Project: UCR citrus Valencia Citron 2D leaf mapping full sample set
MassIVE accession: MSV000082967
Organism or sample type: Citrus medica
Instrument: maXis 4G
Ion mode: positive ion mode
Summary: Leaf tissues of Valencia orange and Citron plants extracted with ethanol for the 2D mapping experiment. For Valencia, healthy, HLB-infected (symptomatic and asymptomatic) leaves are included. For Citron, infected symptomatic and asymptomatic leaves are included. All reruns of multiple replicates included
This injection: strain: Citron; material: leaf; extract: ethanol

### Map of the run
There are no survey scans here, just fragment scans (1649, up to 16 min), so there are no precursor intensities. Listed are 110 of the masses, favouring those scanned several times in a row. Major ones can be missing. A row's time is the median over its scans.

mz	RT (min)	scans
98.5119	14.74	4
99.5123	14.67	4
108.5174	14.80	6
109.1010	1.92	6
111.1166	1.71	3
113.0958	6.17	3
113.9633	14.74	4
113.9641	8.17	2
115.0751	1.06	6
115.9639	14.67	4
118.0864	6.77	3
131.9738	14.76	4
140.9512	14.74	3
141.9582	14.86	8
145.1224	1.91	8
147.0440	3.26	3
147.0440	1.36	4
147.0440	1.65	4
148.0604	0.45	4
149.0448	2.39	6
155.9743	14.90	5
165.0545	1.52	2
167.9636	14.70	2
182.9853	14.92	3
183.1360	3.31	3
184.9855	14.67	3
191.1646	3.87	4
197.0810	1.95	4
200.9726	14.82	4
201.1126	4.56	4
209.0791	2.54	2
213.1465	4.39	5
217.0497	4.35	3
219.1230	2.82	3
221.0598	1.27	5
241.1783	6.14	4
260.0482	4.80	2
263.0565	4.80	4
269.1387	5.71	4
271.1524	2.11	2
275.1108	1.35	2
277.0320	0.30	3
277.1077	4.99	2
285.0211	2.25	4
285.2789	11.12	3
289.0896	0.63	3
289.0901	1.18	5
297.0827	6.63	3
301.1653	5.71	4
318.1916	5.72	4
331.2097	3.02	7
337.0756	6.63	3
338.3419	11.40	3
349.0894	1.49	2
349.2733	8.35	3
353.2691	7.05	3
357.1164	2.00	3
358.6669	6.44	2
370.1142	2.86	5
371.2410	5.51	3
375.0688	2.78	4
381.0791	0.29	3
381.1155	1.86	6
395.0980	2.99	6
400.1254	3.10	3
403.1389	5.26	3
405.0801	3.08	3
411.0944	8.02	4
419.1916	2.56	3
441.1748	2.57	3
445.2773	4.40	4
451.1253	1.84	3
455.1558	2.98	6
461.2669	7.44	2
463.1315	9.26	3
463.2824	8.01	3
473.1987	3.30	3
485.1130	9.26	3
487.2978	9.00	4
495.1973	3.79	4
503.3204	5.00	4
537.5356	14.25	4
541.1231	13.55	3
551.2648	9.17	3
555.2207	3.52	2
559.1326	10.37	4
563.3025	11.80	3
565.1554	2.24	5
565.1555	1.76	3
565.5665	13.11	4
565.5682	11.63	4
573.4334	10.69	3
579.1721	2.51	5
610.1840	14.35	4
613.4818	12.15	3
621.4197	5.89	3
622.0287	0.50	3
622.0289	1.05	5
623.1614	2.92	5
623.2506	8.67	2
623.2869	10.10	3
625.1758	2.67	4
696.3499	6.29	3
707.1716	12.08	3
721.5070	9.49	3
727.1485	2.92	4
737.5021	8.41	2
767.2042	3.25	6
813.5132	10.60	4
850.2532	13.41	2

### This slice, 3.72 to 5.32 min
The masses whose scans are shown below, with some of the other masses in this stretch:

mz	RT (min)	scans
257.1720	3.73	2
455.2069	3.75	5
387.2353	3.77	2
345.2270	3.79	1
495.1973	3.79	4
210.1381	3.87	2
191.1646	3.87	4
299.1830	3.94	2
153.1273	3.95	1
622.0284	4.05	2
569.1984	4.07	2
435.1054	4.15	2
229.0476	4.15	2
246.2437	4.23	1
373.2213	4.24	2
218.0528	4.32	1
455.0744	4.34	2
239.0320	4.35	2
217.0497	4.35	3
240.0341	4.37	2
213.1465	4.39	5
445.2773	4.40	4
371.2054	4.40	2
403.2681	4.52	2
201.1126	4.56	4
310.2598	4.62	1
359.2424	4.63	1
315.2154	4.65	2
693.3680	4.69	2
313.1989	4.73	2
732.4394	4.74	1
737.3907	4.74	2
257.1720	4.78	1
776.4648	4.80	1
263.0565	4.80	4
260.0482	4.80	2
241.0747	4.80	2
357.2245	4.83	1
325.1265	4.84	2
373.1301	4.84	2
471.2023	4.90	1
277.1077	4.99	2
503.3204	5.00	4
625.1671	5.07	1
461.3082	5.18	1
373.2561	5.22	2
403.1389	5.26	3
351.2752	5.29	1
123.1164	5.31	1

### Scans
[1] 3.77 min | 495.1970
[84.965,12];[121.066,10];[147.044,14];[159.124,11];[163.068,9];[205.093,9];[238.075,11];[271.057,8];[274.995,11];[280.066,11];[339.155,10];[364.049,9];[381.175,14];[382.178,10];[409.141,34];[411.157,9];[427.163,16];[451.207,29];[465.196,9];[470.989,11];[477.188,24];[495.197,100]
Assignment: Tentative composition C26H32NaO8+. A better scan would help confirm this.

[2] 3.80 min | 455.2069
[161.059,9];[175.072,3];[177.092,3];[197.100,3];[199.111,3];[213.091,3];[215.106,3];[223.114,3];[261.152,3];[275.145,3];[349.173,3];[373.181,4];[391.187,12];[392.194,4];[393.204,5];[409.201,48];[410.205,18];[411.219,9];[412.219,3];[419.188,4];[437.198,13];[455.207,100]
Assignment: Tentative composition C26H31O7+.
Candidates, with the chance of each:
  Obacunoic acid, CC(C)(O)C1CC(=O)C2(C)C(CCC3(C)C(c4ccoc4)OC(=O)C4OC432)C1(C)C=CC(=O)O as [M+H-H2O]+ 0.07
  CC1(C)C(=O)C=CC2(C)C3CCC4(C)C(c5ccoc5)OC(=O)C5OC54C3(C)C(=O)CC12O as [M+H]+ 0.04
  not listed 0.89
Peaks:
  161.059 = C10H9O2+
  177.092 = C11H13O2+
  199.111 = C14H15O+
  213.091 = C14H13O2+
  215.106 = C14H15O2+
  373.181 = C25H25O3+
  391.187 = C25H27O4+
  393.204 = C25H29O4+
  409.201 = C25H29O5+
  411.219 = C25H31O5+
  455.207 = C26H31O7+ precursor

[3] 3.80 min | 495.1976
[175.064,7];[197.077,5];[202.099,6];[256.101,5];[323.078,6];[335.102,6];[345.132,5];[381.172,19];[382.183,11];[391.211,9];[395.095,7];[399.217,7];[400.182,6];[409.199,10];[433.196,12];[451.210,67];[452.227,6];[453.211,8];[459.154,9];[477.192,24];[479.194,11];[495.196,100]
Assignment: Tentative composition C26H32NaO8+. A better scan would help confirm this.
Peaks:
  197.077 = C8H14NaO4+
  399.217 = C24H31O5+
  433.196 = C25H30NaO5+
  451.210 = C25H32NaO6+
  495.196 = C26H32NaO8+ precursor

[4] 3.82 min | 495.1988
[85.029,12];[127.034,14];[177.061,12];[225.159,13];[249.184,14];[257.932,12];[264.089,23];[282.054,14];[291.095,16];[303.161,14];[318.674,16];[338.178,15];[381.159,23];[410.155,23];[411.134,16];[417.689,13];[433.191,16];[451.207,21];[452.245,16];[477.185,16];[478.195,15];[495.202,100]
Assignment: Tentative composition C26H32NaO8+. A better scan would help confirm this.

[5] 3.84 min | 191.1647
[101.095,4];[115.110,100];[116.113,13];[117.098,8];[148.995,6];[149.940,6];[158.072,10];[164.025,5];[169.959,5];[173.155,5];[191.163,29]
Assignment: C10H23O3+; most likely C10H22O3 as [M+H]+. No structure assigned. Likely class: Organooxygen compounds. A better scan would help confirm this.
Candidates for C10H22O3 [M+H]+, with the chance of each:
  1-(1-butoxypropan-2-yloxy)propan-2-ol, CCCCOCC(C)OCC(C)O 0.27
  not listed 0.73
Peaks:
  101.095 = C6H13O+
  115.110 = C7H15O+
  191.163 = C10H23O3+ precursor

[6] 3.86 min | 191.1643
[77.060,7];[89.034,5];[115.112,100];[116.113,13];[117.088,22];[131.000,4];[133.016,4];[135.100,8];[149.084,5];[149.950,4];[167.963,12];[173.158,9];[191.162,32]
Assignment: C10H23O3+; most likely C10H22O3 as [M+H]+. No structure assigned. Likely class: Organooxygen compounds. A better scan would help confirm this.
Candidates for C10H22O3 [M+H]+, with the chance of each:
  1-(1-butoxypropan-2-yloxy)propan-2-ol, CCCCOCC(C)OCC(C)O 0.13
  not listed 0.87
Peaks:
  77.060 = C3H9O2+
  115.112 = C7H15O+
  135.100 = C6H15O3+
  191.162 = C10H23O3+ precursor

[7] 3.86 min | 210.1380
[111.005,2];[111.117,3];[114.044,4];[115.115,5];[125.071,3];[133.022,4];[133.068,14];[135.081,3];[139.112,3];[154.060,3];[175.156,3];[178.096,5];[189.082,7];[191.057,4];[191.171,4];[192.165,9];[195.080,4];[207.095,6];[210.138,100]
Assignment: Unassigned.

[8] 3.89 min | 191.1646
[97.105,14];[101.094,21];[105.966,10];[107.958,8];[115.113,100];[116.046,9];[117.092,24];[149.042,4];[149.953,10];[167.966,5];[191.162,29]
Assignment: Ion formula C10H23O3+; adduct and structure open. A better scan would help confirm this.

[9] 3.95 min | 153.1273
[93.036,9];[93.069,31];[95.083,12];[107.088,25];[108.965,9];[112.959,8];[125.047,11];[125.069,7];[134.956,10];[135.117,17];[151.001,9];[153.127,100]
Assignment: C10H17O+; most likely C10H16O as [M+H]+. No structure assigned.

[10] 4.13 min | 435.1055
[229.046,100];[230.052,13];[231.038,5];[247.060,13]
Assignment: Tentative composition C22H20NaO8+. A better scan would help confirm this.
Peaks:
  229.046 = C11H10NaO4+
  247.060 = C13H11O5+

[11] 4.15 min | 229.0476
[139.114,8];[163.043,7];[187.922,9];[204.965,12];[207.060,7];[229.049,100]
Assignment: Ion formula C11H10NaO4+; adduct and structure open. This ion alone may not settle the call.

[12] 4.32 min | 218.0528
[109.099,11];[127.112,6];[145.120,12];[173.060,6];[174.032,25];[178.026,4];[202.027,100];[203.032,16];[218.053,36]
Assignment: C12H9O4+; most likely C12H8O4 as [M+H]+. No structure assigned. The selected precursor is its M+1 isotope peak.

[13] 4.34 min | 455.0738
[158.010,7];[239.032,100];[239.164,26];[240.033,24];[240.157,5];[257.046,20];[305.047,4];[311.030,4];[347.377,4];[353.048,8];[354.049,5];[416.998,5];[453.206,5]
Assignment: Tentative composition C24H16NaO8+. A better scan would help confirm this.
Peaks:
  257.046 = C14H9O5+

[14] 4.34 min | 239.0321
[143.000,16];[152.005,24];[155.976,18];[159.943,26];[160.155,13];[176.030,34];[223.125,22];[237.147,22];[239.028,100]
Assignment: Ion formula C12H8NaO4+; adduct and structure open. This ion alone may not settle the call.

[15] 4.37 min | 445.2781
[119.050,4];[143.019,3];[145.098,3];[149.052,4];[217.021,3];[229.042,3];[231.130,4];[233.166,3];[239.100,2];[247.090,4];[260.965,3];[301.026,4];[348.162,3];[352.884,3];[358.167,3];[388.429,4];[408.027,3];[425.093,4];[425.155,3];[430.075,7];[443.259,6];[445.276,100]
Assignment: Tentative composition C21H42NaO8+. This ion alone may not settle the call.

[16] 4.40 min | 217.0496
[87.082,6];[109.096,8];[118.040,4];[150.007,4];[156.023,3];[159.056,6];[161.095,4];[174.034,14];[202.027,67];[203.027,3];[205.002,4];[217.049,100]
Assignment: Tentatively Bergapten, COc1c2ccoc2cc2oc(=O)ccc12 or a related isomer (C12H8O4, [M+H]+). A better scan would help confirm this.
Candidates for C12H8O4 [M+H]+, with the chance of each:
  Bergapten, COc1c2ccoc2cc2oc(=O)ccc12 0.30
  4-methoxyfuro[2,3-f]chromen-7-one, COc1cc2oc(=O)ccc2c2occc12 0.08
  Isobergaptene, COc1cc2occc2c2oc(=O)ccc12 0.08
  not listed 0.54

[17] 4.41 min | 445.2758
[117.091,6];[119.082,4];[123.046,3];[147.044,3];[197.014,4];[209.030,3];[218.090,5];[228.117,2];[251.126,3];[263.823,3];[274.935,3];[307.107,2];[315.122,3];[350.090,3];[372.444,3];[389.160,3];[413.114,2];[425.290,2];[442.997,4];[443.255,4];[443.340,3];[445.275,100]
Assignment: Tentative composition C21H42NaO8+. This ion alone may not settle the call.

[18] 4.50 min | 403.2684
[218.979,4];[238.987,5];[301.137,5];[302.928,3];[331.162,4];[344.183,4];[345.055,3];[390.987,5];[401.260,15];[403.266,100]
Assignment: Tentative composition C19H40NaO7+. This ion alone may not settle the call.

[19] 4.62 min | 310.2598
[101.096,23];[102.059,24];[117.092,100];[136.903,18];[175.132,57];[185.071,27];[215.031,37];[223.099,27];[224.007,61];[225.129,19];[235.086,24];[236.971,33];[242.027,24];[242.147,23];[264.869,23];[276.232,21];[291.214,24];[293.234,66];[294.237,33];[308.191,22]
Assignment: Ion formula C15H36NO5+; adduct and structure open. A better scan would help confirm this.

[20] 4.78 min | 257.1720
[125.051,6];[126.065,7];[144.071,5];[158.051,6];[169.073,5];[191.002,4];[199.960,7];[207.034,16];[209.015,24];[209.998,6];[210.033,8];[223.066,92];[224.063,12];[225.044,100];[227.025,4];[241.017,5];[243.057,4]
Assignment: Reads as siloxane background ion.

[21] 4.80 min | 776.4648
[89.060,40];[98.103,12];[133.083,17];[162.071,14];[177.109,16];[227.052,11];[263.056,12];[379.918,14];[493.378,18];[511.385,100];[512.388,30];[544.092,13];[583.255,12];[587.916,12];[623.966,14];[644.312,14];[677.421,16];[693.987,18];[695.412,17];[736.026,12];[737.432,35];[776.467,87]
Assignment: Unassigned.

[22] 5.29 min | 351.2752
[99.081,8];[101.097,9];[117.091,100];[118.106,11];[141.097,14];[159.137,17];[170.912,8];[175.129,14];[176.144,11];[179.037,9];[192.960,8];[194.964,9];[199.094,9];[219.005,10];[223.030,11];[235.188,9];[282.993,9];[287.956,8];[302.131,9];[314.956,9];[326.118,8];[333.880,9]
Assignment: C18H39O6+; most likely C18H38O6 as [M+H]+. No structure assigned. A better scan would help confirm this.
Candidates for C18H38O6 [M+H]+, with the chance of each:
  CCCOC(C)COC(C)COC(C)COC(C)COC(C)CO 0.17
  CC(C)OC(C)COC(C)COC(C)COC(C)COC(C)CO 0.13
  CCCOCC(C)OCC(C)OCC(C)OCC(C)OCC(C)O 0.10
  not listed 0.60
Peaks:
  99.081 = C6H11O+
  101.097 = C6H13O+
  117.091 = C6H13O2+
  159.137 = C9H19O2+
  235.188 = C12H27O4+

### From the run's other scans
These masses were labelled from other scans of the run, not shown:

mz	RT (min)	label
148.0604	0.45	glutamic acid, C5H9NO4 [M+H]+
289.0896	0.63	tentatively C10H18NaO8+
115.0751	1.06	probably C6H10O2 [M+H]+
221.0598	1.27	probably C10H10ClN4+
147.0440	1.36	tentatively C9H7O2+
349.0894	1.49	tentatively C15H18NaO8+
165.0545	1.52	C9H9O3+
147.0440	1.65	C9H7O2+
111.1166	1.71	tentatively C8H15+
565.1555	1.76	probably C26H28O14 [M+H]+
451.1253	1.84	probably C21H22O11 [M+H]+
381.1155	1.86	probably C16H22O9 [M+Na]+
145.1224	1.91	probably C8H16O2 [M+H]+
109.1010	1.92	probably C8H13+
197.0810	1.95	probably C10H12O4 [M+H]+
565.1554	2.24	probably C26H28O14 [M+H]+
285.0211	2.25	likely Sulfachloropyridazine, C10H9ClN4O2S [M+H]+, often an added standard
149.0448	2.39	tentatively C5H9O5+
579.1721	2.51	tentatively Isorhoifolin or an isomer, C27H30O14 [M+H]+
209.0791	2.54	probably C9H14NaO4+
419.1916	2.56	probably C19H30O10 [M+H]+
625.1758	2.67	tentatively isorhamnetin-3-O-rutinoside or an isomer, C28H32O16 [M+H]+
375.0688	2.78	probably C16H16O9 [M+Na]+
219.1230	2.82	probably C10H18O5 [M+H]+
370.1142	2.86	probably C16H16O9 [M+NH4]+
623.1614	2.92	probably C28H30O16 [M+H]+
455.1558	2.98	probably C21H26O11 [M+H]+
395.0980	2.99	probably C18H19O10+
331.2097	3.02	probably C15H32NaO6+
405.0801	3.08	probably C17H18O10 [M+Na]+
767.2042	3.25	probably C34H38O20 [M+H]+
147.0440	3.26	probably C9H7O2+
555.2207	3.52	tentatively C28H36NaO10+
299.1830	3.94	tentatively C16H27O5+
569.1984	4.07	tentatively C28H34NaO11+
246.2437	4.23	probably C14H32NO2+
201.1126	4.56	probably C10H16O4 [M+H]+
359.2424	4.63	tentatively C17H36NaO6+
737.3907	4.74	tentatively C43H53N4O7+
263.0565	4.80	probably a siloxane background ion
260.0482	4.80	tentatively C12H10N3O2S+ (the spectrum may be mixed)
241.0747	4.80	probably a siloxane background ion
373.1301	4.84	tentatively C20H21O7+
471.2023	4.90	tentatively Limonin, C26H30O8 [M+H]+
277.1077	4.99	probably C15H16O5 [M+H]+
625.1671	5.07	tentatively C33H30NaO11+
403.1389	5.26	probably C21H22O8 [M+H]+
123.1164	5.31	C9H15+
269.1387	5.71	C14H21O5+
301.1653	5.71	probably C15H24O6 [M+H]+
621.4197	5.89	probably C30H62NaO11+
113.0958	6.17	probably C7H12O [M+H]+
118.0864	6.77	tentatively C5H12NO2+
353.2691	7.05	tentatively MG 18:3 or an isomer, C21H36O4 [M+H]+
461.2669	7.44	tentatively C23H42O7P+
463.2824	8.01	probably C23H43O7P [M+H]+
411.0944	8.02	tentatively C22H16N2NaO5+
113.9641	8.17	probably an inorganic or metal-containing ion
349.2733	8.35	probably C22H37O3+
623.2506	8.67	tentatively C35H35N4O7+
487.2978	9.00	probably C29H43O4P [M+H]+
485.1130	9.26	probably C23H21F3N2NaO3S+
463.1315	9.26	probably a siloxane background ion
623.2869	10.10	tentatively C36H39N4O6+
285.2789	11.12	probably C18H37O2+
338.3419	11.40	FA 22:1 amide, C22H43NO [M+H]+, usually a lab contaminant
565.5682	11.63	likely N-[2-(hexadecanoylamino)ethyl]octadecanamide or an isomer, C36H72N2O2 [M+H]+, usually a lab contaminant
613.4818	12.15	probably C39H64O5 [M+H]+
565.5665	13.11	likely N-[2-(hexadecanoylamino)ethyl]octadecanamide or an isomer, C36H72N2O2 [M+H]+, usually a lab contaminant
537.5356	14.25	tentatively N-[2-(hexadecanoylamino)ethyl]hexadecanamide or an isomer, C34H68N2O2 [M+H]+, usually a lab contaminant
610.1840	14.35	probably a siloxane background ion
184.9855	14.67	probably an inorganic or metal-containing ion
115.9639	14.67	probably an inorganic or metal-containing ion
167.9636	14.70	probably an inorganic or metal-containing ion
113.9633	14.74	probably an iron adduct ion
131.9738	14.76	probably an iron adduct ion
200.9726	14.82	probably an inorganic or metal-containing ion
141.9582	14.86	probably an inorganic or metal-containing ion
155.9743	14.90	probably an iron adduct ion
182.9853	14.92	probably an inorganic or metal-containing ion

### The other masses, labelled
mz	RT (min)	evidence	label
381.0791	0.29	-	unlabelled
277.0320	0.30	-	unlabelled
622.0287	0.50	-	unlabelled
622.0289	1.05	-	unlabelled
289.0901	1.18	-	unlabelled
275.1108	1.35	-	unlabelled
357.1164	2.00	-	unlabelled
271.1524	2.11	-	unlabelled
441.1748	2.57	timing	probably [M+Na]+ of the molecule that gives 419.1916 (C19H30O10)
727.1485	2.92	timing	probably [2M+Na]+ of the molecule that gives 370.1142 (C16H16O9)
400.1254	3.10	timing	probably [M+NH4]+ of the molecule that gives 405.0801 (C17H18O10)
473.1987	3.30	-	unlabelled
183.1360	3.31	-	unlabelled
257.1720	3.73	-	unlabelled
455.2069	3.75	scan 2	tentatively C26H31O7+
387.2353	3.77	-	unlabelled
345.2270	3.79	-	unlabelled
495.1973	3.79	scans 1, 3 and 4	tentatively C26H32NaO8+
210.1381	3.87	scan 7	unlabelled
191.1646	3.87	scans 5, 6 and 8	probably C10H22O3 [M+H]+
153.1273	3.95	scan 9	probably C10H16O [M+H]+
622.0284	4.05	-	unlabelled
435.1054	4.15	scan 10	tentatively C22H20NaO8+
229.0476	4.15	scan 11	probably C11H10NaO4+
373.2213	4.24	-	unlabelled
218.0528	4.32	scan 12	perhaps an isotope peak of C12H9O4+
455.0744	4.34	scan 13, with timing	probably [2M+Na]+ of the molecule that gives 217.0497 (tentatively Bergapten or an isomer)
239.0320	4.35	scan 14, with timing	probably [M+Na]+ of the molecule that gives 217.0497 (tentatively Bergapten or an isomer)
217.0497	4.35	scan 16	tentatively Bergapten or an isomer, C12H8O4 [M+H]+
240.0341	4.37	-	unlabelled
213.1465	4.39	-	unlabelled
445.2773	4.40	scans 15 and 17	tentatively C21H42NaO8+
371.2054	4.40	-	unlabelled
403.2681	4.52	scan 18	tentatively C19H40NaO7+
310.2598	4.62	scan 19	probably C15H36NO5+
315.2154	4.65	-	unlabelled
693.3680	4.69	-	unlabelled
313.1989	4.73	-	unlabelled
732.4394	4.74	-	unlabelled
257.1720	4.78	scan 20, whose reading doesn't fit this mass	unlabelled
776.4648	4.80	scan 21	unlabelled
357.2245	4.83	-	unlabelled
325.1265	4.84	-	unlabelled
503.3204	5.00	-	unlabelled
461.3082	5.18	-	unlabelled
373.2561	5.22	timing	probably [M+Na]+ of the molecule that gives 351.2752 (C18H38O6)
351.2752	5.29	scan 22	probably C18H38O6 [M+H]+
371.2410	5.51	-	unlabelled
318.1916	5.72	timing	probably [M+NH4]+ of the molecule that gives 301.1653 (C15H24O6)
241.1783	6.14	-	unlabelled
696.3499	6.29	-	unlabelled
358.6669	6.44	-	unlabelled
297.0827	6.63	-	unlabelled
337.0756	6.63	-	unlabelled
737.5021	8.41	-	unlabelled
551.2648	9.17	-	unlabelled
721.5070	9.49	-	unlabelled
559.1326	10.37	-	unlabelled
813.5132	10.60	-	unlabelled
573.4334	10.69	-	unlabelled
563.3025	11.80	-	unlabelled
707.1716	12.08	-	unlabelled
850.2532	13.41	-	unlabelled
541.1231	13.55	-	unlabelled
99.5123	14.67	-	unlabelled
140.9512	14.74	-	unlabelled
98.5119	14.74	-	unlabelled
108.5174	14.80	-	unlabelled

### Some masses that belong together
- At 2.56 min, 2 masses probably come from one molecule, C19H30O10: 419.1916 [M+H]+ and 441.1748 [M+Na]+.
- At 2.86 min, 2 masses probably come from one molecule, C16H16O9: 370.1142 [M+NH4]+ and 727.1485 [2M+Na]+.
- At 3.08 min, 2 masses probably come from one molecule, C17H18O10: 405.0801 [M+Na]+ and 400.1254 [M+NH4]+.
- At 4.35 min, 3 masses probably come from one molecule, tentatively Bergapten or an isomer (C12H8O4): 217.0497 [M+H]+, 239.0320 [M+Na]+ and 455.0744 [2M+Na]+.
- At 5.29 min, 2 masses probably come from one molecule, C18H38O6: 351.2752 [M+H]+ and 373.2561 [M+Na]+.
- At 5.71 min, 2 masses probably come from one molecule, C15H24O6: 301.1653 [M+H]+ and 318.1916 [M+NH4]+.